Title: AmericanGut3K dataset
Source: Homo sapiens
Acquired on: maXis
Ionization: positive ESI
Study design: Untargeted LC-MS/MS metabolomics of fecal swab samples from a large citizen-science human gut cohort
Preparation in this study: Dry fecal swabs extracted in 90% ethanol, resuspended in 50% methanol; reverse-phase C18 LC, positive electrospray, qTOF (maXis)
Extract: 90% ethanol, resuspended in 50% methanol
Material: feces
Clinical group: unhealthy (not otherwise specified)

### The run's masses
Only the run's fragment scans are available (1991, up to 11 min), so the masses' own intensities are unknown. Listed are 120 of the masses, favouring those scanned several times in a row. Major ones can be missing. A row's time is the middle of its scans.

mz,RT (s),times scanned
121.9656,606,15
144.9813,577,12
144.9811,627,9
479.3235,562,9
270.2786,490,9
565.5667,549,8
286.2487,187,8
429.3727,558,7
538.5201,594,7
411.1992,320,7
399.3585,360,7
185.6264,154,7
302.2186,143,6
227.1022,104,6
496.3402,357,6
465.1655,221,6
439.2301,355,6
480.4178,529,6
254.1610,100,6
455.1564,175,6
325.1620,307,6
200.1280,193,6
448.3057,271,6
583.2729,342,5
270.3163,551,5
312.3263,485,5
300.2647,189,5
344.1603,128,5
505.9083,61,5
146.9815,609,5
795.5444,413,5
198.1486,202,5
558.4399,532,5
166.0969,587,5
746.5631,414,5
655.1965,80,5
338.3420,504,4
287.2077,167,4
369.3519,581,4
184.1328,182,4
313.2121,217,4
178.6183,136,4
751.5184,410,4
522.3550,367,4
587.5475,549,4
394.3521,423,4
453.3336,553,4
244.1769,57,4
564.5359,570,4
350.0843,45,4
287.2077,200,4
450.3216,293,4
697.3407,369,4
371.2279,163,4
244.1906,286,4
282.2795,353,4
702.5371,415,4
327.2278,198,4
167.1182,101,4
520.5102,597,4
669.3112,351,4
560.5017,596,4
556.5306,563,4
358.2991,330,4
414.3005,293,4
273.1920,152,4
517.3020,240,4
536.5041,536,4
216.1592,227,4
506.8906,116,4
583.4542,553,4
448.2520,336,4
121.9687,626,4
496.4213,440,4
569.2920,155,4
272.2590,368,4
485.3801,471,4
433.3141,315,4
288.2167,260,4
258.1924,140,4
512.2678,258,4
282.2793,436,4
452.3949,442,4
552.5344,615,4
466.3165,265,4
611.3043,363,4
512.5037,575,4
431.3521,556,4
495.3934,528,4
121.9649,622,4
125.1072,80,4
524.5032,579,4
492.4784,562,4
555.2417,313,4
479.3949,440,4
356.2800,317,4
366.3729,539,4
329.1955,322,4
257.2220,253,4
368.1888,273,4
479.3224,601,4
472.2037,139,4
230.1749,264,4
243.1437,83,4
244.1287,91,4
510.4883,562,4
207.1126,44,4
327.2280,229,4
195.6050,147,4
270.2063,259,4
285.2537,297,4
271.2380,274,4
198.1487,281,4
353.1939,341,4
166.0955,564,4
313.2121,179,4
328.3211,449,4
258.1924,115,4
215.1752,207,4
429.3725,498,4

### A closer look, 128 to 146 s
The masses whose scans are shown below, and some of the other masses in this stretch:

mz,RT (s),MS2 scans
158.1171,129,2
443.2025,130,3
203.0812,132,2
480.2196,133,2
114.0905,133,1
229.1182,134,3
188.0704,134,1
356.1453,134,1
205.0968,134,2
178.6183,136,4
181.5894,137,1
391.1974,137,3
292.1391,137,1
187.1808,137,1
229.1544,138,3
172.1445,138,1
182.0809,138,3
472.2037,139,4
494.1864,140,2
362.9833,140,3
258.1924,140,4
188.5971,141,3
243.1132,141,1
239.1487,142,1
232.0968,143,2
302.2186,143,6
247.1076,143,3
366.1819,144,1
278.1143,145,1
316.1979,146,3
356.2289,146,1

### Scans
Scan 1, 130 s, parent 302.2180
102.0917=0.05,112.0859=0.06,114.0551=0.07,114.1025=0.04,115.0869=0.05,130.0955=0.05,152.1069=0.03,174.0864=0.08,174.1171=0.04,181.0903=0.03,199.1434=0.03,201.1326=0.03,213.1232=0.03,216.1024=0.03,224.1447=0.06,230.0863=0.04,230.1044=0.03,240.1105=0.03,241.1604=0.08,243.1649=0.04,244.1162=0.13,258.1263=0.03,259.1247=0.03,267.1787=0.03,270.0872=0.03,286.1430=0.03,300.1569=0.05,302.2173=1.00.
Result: By mass alone: 174.0864 C6H12N3O3+, 115.0869 C5H11N2O+, 112.0859 C5H10N3+, 102.0917 C5H12NO+. Formula: undetermined. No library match.

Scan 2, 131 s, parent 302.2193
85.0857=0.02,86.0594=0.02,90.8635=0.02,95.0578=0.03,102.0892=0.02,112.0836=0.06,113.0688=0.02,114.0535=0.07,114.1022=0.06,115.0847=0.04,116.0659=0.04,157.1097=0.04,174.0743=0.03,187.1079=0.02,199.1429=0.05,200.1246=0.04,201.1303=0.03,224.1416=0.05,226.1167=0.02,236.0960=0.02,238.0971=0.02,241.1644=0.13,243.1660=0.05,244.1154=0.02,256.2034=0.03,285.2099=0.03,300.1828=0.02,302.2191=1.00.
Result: By mass alone: 86.0594 C4H8NO+. Formula: undetermined. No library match.

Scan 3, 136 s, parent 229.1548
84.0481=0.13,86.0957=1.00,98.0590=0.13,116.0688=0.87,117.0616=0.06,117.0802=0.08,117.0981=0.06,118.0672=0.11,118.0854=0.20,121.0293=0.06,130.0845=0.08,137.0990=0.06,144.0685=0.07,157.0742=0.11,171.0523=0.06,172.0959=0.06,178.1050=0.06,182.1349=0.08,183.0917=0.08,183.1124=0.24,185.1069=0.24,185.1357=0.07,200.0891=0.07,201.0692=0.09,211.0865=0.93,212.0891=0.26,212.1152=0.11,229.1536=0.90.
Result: Tentative composition C11H21N2O3+.

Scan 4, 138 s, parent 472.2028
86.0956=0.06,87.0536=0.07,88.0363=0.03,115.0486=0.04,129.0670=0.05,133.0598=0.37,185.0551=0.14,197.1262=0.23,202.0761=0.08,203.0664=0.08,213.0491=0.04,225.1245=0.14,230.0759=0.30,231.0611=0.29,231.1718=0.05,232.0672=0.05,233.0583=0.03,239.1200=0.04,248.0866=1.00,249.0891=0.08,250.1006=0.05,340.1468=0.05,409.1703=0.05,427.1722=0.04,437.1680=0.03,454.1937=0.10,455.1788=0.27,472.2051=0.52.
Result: C19H30N5O9+; most likely C19H29N5O9 as [M+H]+. No structure assigned.
Assigned peaks:
- 86.0956 = C5H12N+
- 133.0598 = C4H9N2O3+
- 185.0551 = C7H9N2O4+
- 197.1262 = C8H15N5O+•
- 203.0664 = C7H11N2O5+
- 225.1245 = C14H15N3+•
- 230.0759 = C8H12N3O5+
- 231.0611 = C8H11N2O6+
- 248.0866 = C8H14N3O6+
- 409.1703 = C18H25N4O7+ (loss of CH5NO2)
- 454.1937 = C19H28N5O8+ (loss of H2O)
- 472.2051 = C19H30N5O9+ (precursor)

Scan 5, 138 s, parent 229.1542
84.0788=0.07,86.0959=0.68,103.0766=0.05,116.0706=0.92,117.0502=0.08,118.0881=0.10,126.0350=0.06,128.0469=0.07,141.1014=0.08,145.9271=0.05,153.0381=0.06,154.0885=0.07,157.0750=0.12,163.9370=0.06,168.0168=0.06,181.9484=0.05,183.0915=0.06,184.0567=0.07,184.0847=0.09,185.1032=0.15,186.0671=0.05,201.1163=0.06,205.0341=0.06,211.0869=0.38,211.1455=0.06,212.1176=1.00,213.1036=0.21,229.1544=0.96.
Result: C11H21N2O3+; most likely C11H20N2O3 as [M+H]+. No structure assigned. Class: Carboxylic acids and derivatives.
Assigned peaks:
- 86.0959 = C5H12N+
- 116.0706 = C5H10NO2+
- 141.1014 = C7H13N2O+ (loss of C4H8O2)
- 229.1544 = C11H21N2O3+ (precursor)
Possible structures for C11H20N2O3 [M+H]+ (probability):
- H-Ile-Pro-OH, CCC(C)C(N)C(=O)N1CCCC1C(=O)O, p=0.14
- Leucylproline, CC(C)CC(N)C(=O)N1CCCC1C(=O)O, p=0.06
- not listed, p=0.80

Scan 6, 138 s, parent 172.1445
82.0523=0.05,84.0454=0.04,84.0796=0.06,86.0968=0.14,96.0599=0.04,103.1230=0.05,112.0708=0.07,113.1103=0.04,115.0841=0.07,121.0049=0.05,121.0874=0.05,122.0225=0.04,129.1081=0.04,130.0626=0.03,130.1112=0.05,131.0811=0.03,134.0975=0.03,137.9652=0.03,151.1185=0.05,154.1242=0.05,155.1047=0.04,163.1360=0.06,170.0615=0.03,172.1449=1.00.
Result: By mass alone: 103.1230 C5H15N2+, 86.0968 C5H12N+. Often a marker: 86.0968 (leucine or isoleucine immonium); isomers are possible. Formula: undetermined. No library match.

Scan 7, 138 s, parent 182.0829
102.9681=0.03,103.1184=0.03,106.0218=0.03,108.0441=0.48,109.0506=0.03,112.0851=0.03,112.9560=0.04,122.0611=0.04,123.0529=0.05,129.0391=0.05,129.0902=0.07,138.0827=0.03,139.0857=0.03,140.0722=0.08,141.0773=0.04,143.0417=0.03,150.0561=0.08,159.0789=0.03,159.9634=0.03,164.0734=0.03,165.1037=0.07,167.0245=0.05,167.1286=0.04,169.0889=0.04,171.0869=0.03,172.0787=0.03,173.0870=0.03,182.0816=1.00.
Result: Neutral losses: CH4O to 150.0561, C2H2O to 140.0722. Formula: undetermined. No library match.

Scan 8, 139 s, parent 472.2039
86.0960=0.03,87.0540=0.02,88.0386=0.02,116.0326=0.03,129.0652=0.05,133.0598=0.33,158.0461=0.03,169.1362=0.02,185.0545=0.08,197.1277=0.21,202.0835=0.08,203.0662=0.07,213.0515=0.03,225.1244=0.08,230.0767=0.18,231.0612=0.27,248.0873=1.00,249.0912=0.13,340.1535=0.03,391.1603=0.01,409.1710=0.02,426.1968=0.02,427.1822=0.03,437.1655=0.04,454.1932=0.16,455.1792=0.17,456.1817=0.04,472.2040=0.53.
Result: C19H30N5O9+; most likely C19H29N5O9 as [M+H]+. No structure assigned.
Assigned peaks:
- 129.0652 = C5H9N2O2+
- 133.0598 = C4H9N2O3+
- 185.0545 = C7H9N2O4+
- 197.1277 = C10H17N2O2+
- 203.0662 = C7H11N2O5+
- 230.0767 = C8H12N3O5+
- 231.0612 = C8H11N2O6+
- 248.0873 = C8H14N3O6+
- 454.1932 = C19H28N5O8+ (loss of H2O)
- 472.2040 = C19H30N5O9+ (precursor)

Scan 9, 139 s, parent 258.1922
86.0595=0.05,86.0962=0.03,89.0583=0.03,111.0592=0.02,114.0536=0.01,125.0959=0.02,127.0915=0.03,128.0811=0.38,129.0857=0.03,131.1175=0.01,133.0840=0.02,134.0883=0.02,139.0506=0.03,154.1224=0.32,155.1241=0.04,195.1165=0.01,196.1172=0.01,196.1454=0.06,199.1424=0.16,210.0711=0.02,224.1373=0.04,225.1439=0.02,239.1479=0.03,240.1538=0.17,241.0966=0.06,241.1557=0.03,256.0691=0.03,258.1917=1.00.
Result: C11H24N5O2+; most likely C11H23N5O2 as [M+H]+. No structure assigned. Class: Carboxylic acids and derivatives.
Assigned peaks:
- 86.0595 = C4H8NO+
- 86.0962 = C5H12N+
- 125.0959 = C8H13O+
- 128.0811 = C5H10N3O+
- 139.0506 = C6H7N2O2+
- 154.1224 = C9H16NO+
- 258.1917 = C11H24N5O2+ (precursor)
Possible structures for C11H23N5O2 [M+H]+ (probability):
- CC(C)CC(NC(=O)CCCN=C(N)N)C(N)=O (in silico), p=0.12
- CCC(C)C(NC(=O)CCCN=C(N)N)C(N)=O (in silico), p=0.05
- not listed, p=0.83

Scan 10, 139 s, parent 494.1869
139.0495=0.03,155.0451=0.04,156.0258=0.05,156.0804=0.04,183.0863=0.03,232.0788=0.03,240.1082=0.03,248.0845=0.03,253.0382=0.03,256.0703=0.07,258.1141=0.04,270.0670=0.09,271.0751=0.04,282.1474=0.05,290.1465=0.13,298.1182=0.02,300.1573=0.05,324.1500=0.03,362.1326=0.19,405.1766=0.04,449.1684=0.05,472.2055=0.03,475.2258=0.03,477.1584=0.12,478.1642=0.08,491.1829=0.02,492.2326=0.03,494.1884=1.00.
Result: Elutes with scan 4, and together they fit one molecule, C19H29N5O9, as [M+H]+ there and [M+Na]+ here. Without that clue: Neutral losses: NH3 to 477.1584. By mass alone: 156.0804 C11H10N+, 139.0495 C6H7N2O2+. Formula: undetermined. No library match.

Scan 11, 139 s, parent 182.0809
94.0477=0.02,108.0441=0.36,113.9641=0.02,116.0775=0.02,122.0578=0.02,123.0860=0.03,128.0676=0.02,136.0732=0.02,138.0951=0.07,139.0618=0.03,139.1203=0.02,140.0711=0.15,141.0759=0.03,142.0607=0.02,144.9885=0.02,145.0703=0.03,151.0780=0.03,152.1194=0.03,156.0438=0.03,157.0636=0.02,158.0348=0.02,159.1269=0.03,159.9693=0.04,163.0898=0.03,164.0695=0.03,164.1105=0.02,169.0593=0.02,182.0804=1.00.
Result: C9H12NO3+; most likely C9H11NO3 as [M+H]+. No structure assigned.
Assigned peaks:
- 108.0441 = C6H6NO+ (loss of C3H6O2)
- 140.0711 = C7H10NO2+ (loss of C2H2O)
- 164.0695 = C9H10NO2+ (loss of H2O)
- 182.0804 = C9H12NO3+ (precursor)
Possible structures for C9H11NO3 [M+H]+ (probability):
- N-(4-hydroxy-3-methoxyphenyl)acetamide, COc1cc(NC(C)=O)ccc1O, p=0.06
- N-(3-hydroxy-4-methoxyphenyl)acetamide, COc1ccc(NC(C)=O)cc1O, p=0.05
- not listed, p=0.89

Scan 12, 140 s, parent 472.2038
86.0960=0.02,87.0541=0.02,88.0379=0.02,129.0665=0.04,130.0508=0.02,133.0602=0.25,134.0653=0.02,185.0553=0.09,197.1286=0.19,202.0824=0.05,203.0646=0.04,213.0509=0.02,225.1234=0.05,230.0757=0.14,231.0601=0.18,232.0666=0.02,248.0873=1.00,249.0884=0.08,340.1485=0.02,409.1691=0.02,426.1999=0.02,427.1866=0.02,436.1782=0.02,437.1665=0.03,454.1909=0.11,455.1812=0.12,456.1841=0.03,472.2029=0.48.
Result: C19H30N5O9+; most likely C19H29N5O9 as [M+H]+. No structure assigned.
Assigned peaks:
- 133.0602 = C4H9N2O3+
- 185.0553 = C7H9N2O4+
- 197.1286 = C10H17N2O2+
- 202.0824 = C7H12N3O4+
- 225.1234 = C11H17N2O3+
- 230.0757 = C8H12N3O5+
- 231.0601 = C8H11N2O6+
- 248.0873 = C8H14N3O6+
- 454.1909 = C19H28N5O8+ (loss of H2O)
- 472.2029 = C19H30N5O9+ (precursor)

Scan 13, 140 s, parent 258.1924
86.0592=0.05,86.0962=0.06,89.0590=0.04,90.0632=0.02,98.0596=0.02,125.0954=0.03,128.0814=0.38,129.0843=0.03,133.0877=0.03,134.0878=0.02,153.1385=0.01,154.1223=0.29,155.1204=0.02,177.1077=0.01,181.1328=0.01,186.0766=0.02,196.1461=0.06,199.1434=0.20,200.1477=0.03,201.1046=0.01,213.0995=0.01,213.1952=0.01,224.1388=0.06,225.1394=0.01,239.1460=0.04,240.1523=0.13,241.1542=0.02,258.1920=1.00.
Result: C11H24N5O2+; most likely C11H23N5O2 as [M+H]+. No structure assigned. Class: Carboxylic acids and derivatives.
Assigned peaks:
- 86.0592 = C4H8NO+
- 86.0962 = C5H12N+
- 98.0596 = C5H8NO+
- 125.0954 = C8H13O+
- 128.0814 = C5H10N3O+
- 154.1223 = C9H16NO+
- 199.1434 = C10H19N2O2+ (loss of CH5N3)
- 258.1920 = C11H24N5O2+ (precursor)
Possible structures for C11H23N5O2 [M+H]+ (probability):
- CC(C)CC(NC(=O)CCCN=C(N)N)C(N)=O (in silico), p=0.12
- CCC(C)C(NC(=O)CCCN=C(N)N)C(N)=O (in silico), p=0.05
- not listed, p=0.83

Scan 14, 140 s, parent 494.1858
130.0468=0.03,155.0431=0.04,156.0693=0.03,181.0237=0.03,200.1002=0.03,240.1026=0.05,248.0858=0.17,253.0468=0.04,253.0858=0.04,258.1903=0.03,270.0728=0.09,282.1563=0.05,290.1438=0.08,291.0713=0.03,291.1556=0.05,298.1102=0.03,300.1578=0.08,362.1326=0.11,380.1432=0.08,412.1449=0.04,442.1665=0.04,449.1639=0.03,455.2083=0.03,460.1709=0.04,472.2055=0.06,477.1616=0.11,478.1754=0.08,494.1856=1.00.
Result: Comes out with scan 4, and together they fit one molecule, C19H29N5O9, as [M+H]+ there and [M+Na]+ here. So this ion is probably C19H29N5NaO9+.
Assigned peaks:
- 130.0468 = C3H9NNaO3+
- 181.0237 = C7H5N2O4+
- 200.1002 = C6H15N3NaO3+
- 253.0858 = C16H13O3+
- 298.1102 = C9H17N5NaO5+
- 449.1639 = C18H26N4NaO8+ (loss of CH3NO)
- 494.1856 = C19H29N5NaO9+ (precursor)

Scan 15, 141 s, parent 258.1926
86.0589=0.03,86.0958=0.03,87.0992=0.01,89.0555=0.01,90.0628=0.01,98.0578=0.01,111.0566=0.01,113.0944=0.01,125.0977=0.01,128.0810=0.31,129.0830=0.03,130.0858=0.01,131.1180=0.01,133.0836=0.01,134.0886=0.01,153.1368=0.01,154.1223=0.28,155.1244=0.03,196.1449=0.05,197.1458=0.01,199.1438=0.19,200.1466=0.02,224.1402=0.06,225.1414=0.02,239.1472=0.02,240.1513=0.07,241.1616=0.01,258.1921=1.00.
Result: C11H24N5O2+; most likely C11H23N5O2 as [M+H]+. No structure assigned. Class: Carboxylic acids and derivatives.
Assigned peaks:
- 86.0589 = C4H8NO+
- 86.0958 = C5H12N+
- 128.0810 = C5H10N3O+
- 154.1223 = C9H16NO+
- 199.1438 = C10H19N2O2+ (loss of CH5N3)
- 258.1921 = C11H24N5O2+ (precursor)
Possible structures for C11H23N5O2 [M+H]+ (probability):
- CC(C)CC(NC(=O)CCCN=C(N)N)C(N)=O (in silico), p=0.12
- CCC(C)C(NC(=O)CCCN=C(N)N)C(N)=O (in silico), p=0.05
- not listed, p=0.83

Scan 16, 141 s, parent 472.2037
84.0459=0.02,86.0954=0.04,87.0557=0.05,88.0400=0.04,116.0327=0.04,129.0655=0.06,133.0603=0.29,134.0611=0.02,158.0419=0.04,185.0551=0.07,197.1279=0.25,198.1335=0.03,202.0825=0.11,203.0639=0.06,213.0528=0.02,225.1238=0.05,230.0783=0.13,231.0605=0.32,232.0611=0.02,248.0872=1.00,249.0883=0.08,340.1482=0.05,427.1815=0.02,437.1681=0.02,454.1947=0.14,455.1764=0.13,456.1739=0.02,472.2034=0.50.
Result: C19H30N5O9+; most likely C19H29N5O9 as [M+H]+. No structure assigned.
Assigned peaks:
- 86.0954 = C5H12N+
- 87.0557 = C3H7N2O+
- 88.0400 = C3H6NO2+
- 129.0655 = C5H9N2O2+
- 133.0603 = C4H9N2O3+
- 185.0551 = C7H9N2O4+
- 197.1279 = C10H17N2O2+
- 202.0825 = C7H12N3O4+
- 225.1238 = C11H17N2O3+
- 231.0605 = C8H11N2O6+
- 248.0872 = C8H14N3O6+
- 340.1482 = C15H22N3O6+
- 455.1764 = C19H27N4O9+ (loss of NH3)
- 472.2034 = C19H30N5O9+ (precursor)

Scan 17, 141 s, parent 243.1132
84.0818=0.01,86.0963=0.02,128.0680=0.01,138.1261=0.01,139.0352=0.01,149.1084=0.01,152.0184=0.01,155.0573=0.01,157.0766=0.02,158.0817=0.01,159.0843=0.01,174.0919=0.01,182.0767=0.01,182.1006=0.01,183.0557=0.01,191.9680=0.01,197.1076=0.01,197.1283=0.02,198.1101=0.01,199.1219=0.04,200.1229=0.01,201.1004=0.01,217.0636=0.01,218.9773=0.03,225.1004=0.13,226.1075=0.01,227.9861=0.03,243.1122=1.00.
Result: C14H15N2O2+; most likely C14H14N2O2 as [M+H]+. No structure assigned.
Assigned peaks:
- 183.0557 = C11H7N2O+ (loss of C3H8O)
- 197.1076 = C13H13N2+ (loss of CH2O2)
- 199.1219 = C13H15N2+ (loss of CO2)
- 201.1004 = C12H13N2O+ (loss of C2H2O)
- 225.1004 = C14H13N2O+ (loss of H2O)
- 243.1122 = C14H15N2O2+ (precursor)

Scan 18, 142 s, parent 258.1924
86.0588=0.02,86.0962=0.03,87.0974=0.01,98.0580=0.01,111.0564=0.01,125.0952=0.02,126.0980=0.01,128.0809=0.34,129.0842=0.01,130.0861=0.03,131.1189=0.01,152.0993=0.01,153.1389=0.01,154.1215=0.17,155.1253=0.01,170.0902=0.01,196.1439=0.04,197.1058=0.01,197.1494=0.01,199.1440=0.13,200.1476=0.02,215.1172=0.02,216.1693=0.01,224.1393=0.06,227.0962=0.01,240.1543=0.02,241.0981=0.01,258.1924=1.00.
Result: C11H24N5O2+; most likely C11H23N5O2 as [M+H]+. No structure assigned. Class: Carboxylic acids and derivatives.
Assigned peaks:
- 86.0962 = C5H12N+
- 125.0952 = C8H13O+
- 128.0809 = C5H10N3O+
- 154.1215 = C9H16NO+
- 196.1439 = C10H18N3O+ (loss of CH6N2O)
- 199.1440 = C10H19N2O2+ (loss of CH5N3)
- 258.1924 = C11H24N5O2+ (precursor)
Possible structures for C11H23N5O2 [M+H]+ (probability):
- CC(C)CC(NC(=O)CCCN=C(N)N)C(N)=O (in silico), p=0.12
- CCC(C)C(NC(=O)CCCN=C(N)N)C(N)=O (in silico), p=0.05
- not listed, p=0.83

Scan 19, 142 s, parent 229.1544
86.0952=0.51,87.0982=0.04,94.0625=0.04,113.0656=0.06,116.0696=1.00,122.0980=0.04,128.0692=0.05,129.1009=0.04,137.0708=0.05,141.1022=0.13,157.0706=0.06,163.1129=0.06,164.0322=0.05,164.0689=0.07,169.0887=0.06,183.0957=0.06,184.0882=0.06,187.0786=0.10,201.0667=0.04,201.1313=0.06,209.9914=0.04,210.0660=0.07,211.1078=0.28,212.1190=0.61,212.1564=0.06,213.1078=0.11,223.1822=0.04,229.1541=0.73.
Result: C11H21N2O3+; most likely C11H20N2O3 as [M+H]+. No structure assigned. Class: Carboxylic acids and derivatives.
Assigned peaks:
- 86.0952 = C5H12N+
- 116.0696 = C5H10NO2+
- 129.1009 = C6H13N2O+
- 141.1022 = C7H13N2O+ (loss of C4H8O2)
- 229.1541 = C11H21N2O3+ (precursor)
Possible structures for C11H20N2O3 [M+H]+ (probability):
- H-Ile-Pro-OH, CCC(C)C(N)C(=O)N1CCCC1C(=O)O, p=0.10
- Leucylproline, CC(C)CC(N)C(=O)N1CCCC1C(=O)O, p=0.07
- not listed, p=0.83

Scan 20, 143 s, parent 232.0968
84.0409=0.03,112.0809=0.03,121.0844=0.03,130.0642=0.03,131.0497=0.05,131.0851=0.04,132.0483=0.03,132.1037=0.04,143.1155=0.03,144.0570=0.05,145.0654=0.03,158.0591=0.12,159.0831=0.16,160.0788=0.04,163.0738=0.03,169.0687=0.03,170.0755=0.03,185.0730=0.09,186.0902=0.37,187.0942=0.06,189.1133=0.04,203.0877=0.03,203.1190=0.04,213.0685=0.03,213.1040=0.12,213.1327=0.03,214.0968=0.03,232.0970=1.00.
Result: The ion is C13H14NO3+.
Assigned peaks:
- 130.0642 = C9H8N+
- 131.0497 = C9H7O+
- 131.0851 = C10H11+
- 144.0570 = C10H8O+•
- 158.0591 = C10H8NO+ (loss of C3H6O2)
- 186.0902 = C12H12NO+ (loss of CH2O2)
- 232.0970 = C13H14NO3+ (precursor)

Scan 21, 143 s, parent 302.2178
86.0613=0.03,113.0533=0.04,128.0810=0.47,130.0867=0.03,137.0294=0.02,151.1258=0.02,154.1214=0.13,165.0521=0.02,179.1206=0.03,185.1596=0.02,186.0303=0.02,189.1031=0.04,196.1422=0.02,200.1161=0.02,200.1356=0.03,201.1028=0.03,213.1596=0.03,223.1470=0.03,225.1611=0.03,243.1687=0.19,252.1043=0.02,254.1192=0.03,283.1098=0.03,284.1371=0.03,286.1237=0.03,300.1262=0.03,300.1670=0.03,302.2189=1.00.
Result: By mass alone: 128.0810 C5H10N3O+. Formula: undetermined. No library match.

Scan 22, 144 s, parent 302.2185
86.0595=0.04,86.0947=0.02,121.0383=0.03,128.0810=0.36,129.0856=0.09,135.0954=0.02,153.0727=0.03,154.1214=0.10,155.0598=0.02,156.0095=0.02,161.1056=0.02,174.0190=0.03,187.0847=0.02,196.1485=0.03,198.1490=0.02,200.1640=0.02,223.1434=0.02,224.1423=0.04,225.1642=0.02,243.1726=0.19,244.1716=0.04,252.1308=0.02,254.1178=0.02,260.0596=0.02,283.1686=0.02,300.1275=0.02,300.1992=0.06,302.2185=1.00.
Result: By mass alone: 128.0810 C5H10N3O+, 86.0595 C4H8NO+. Formula: undetermined. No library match.

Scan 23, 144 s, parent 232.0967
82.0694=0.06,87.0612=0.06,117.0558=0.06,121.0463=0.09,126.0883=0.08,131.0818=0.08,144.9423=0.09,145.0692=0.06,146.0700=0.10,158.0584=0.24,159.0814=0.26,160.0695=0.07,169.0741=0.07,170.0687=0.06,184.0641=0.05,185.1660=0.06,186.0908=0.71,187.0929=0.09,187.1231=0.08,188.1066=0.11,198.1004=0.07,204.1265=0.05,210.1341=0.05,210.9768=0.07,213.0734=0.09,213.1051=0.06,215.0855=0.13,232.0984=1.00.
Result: Neutral losses: CO2 to 188.1066, CH2O2 to 186.0908. Formula: undetermined. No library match.

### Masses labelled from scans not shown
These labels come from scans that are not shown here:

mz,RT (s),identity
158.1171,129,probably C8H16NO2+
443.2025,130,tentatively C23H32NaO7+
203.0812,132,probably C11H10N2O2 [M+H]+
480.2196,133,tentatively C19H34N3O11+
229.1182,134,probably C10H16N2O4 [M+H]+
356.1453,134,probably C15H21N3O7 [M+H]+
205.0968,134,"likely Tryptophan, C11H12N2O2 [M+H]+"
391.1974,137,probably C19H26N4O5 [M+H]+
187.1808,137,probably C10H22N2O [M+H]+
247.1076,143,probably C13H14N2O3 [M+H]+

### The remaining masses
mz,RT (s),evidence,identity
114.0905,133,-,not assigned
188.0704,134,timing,probably [M+H-NH3]+ of the molecule that gives 205.0968 (likely Tryptophan)
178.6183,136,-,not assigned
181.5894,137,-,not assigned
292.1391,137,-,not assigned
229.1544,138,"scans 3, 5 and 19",probably C11H20N2O3 [M+H]+
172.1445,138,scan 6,not assigned
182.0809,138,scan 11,probably C9H11NO3 [M+H]+
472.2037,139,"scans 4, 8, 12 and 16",probably C19H29N5O9 [M+H]+
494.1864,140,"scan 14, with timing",probably [M+Na]+ of the molecule that gives 472.2037 (C19H29N5O9)
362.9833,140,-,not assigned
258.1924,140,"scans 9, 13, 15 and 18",probably C11H23N5O2 [M+H]+
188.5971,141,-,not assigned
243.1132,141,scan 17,probably C14H14N2O2 [M+H]+
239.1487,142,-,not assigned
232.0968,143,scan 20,C13H14NO3+
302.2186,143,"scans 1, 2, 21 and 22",not assigned
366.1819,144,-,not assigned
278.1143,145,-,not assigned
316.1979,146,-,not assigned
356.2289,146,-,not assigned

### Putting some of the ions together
- At 134 s, 2 masses probably come from one molecule, likely Tryptophan (C11H12N2O2): 205.0968 [M+H]+ and 188.0704 [M+H-NH3]+.
- At 139 s, 2 masses probably come from one molecule, C19H29N5O9: 472.2037 [M+H]+ and 494.1864 [M+Na]+.